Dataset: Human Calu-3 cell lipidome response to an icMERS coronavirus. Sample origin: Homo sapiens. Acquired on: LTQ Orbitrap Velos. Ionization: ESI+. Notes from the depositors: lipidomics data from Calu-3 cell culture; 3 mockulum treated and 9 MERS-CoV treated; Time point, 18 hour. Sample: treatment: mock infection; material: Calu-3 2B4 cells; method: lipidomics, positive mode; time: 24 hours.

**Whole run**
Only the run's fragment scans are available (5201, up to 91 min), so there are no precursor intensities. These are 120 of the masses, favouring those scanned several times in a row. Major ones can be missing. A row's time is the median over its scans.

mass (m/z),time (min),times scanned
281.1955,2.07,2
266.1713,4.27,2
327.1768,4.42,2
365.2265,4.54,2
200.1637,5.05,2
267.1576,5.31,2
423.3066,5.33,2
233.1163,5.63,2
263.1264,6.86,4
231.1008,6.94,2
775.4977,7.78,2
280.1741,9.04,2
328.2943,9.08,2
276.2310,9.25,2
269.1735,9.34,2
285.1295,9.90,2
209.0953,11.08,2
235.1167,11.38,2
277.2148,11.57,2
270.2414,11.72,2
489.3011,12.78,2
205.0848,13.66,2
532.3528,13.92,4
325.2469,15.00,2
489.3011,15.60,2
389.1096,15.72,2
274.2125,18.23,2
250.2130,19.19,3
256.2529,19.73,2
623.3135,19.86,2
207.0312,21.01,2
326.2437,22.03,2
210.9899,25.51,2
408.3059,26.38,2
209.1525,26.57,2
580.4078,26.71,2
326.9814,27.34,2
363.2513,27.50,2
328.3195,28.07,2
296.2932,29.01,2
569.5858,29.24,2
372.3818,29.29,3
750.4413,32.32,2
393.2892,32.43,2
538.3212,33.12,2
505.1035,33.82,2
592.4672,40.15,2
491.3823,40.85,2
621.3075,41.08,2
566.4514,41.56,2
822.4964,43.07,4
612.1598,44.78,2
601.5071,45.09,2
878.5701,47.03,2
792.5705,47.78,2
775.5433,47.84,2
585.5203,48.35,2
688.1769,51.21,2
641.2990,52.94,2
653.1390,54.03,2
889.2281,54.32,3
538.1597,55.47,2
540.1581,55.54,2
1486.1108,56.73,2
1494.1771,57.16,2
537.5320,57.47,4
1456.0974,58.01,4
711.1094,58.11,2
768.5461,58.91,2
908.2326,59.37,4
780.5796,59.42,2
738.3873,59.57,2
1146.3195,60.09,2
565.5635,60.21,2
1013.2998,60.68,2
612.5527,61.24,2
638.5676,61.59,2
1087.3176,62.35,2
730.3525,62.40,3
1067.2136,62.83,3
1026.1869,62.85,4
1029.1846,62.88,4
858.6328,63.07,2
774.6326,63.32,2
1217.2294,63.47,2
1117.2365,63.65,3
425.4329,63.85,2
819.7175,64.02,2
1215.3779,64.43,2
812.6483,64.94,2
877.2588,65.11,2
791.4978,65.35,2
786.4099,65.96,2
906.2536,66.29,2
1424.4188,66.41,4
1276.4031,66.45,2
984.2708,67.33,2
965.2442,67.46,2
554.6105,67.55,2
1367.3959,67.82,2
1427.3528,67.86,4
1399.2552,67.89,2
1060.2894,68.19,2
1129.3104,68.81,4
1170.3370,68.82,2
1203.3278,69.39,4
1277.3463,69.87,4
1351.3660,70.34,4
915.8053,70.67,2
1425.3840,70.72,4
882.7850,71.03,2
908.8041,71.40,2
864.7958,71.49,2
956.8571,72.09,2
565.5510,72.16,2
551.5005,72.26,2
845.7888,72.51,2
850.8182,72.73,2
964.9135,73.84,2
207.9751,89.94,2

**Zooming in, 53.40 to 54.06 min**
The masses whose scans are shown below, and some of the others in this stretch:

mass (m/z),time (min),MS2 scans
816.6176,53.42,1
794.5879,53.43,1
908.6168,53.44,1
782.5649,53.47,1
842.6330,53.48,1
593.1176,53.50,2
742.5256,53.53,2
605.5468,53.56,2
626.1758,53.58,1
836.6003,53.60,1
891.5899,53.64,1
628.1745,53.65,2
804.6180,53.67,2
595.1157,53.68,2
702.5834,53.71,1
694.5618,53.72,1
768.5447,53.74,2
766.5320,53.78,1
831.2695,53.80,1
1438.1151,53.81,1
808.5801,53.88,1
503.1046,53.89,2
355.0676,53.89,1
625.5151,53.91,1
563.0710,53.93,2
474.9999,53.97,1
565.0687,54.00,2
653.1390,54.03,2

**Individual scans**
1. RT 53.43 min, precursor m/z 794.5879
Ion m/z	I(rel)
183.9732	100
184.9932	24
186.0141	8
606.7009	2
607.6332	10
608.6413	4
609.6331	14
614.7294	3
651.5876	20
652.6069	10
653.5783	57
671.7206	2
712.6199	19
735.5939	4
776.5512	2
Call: Ion formula probably C42H85NO10P+. A better scan would help confirm this.

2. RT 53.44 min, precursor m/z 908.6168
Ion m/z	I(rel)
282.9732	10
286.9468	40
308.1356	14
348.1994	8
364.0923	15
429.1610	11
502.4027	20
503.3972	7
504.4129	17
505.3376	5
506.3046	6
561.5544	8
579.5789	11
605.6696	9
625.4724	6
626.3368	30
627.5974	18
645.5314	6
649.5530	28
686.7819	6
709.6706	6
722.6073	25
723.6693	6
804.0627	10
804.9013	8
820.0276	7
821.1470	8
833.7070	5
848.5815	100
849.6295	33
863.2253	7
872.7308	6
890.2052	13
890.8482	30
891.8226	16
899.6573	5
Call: Ion formula probably C47H91NO13P+. A better scan would help confirm this.

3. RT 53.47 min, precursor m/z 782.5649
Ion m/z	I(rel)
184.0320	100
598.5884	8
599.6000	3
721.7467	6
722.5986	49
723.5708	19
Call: Ion formula probably C44H81NO8P+. A better scan would help confirm this.

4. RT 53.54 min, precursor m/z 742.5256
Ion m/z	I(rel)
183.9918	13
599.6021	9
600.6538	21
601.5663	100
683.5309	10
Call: Composition C41H75NO8P+; not identified further. What was isolated is the M+2 isotope of that ion.

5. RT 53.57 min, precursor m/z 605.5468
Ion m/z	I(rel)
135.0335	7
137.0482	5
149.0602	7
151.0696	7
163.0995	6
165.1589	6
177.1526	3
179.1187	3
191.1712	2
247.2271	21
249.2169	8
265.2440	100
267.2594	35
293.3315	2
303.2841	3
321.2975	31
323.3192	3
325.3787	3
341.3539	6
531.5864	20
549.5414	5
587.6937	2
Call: Composition C39H73O4+; not identified further. A better scan would help confirm this.

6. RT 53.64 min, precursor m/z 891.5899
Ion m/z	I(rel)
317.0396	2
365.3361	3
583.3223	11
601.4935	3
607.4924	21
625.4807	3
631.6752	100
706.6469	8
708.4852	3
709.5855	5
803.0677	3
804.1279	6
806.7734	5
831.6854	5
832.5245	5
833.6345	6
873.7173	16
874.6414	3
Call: Ion formula probably C47H88O13P+. This ion alone may not settle the call.
Peaks: 709.5855 C43H82O5P+ (loss of C4H6O8); 607.4924 C37H67O6+; 583.3223 C27H52O11P+

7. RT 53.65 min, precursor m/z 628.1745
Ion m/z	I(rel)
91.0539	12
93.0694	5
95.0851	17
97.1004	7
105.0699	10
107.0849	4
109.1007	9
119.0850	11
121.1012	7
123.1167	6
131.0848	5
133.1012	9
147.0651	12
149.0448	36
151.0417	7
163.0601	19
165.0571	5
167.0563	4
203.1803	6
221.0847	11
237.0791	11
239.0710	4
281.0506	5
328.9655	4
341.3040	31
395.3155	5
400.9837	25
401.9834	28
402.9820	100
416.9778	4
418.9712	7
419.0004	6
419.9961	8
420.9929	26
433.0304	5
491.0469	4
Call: Fragments with one fitting formula: 147.0651 C6H11O4+, 133.1012 C10H13+, 131.0848 C10H11+, 123.1167 C9H15+, 121.1012 C9H13+, 119.0850 C9H11+, 109.1007 C8H13+, 105.0699 C8H9+, 97.1004 C7H13+, 95.0851 C7H11+, 91.0539 C7H7+. No formula scored well. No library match.

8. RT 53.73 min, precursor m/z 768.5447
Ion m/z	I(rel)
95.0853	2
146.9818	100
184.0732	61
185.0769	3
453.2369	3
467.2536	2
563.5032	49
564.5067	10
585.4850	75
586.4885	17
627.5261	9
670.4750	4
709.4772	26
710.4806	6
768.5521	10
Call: Ion formula probably C41H80NNaO8P+. Likely class: Glycerophospholipids.
Peaks: 768.5521 precursor; 709.4772 C38H71NaO8P+ (loss of C3H9N); 670.4750 C35H70NNaO7P+ (loss of C6H10O); 563.5032 C36H67O4+; 146.9818 C2H5NaO4P+

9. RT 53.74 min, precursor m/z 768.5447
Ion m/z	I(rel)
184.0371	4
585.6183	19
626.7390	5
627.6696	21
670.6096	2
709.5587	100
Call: Ion formula probably C41H80NNaO8P+. A better scan would help confirm this.

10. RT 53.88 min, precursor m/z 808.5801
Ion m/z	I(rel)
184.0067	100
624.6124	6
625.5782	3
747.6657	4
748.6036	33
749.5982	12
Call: Ion formula probably C46H83NO8P+. A better scan would help confirm this.

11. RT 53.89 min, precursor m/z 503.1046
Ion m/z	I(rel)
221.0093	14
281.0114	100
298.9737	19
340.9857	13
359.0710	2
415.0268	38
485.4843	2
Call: Reads as siloxane background ion. A better scan would help confirm this.

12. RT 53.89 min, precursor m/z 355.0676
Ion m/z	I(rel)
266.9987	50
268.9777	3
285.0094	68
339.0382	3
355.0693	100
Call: Reads as siloxane background ion.

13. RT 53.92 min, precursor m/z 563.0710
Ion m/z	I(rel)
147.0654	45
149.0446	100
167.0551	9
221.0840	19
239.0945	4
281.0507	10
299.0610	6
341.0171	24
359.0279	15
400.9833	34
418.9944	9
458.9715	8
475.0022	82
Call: Reads as siloxane background ion.

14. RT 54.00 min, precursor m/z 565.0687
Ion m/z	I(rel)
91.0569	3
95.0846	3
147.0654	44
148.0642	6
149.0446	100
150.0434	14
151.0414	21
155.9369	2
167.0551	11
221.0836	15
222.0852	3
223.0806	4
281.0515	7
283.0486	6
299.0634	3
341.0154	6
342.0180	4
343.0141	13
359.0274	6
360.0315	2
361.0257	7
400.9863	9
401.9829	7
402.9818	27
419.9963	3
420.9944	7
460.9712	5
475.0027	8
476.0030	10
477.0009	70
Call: Reads as siloxane background ion.

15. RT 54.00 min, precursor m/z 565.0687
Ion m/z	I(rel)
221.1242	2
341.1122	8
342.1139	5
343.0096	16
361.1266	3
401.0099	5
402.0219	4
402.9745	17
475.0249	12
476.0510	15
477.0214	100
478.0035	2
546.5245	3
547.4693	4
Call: Reads as siloxane background ion. A better scan would help confirm this.

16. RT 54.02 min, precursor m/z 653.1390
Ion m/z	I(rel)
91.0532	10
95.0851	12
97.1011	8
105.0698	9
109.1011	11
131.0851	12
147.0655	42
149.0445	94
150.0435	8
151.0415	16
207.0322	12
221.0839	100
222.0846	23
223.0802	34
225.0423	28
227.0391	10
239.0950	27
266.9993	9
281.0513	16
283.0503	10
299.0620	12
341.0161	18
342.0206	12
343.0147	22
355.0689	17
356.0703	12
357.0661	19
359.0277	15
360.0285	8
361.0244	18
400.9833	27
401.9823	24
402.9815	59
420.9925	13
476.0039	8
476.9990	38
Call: Fragments with one fitting formula: 131.0851 C10H11+, 109.1011 C8H13+, 105.0698 C8H9+, 97.1011 C7H13+, 95.0851 C7H11+. No formula scored well. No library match.

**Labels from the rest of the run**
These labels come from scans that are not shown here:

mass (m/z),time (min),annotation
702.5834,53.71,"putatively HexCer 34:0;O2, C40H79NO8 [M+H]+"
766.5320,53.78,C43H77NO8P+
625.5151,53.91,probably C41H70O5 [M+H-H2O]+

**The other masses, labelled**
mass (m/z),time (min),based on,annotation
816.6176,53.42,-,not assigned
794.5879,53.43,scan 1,tentatively C42H85NO10P+
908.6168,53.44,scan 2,tentatively C47H91NO13P+
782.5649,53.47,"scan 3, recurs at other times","tentatively C44H81NO8P+ (perhaps background, or a peak's tail)"
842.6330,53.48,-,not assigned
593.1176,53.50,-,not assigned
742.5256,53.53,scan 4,perhaps an isotope peak of C41H75NO8P+
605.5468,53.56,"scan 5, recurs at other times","probably C39H73O4+ (perhaps background, or a peak's tail)"
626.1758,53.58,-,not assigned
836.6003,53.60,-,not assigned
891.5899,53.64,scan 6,tentatively C47H88O13P+
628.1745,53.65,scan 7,not assigned
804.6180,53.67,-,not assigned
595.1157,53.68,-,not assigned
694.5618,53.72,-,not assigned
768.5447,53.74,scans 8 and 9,tentatively C41H80NNaO8P+
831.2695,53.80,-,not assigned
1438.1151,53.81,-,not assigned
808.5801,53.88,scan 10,tentatively C46H83NO8P+
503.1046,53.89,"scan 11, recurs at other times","probably a siloxane background ion (perhaps background, or a peak's tail)"
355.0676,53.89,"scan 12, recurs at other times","probably a siloxane background ion (perhaps background, or a peak's tail)"
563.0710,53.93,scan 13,probably a siloxane background ion
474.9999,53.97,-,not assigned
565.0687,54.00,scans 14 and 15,probably a siloxane background ion
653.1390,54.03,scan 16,not assigned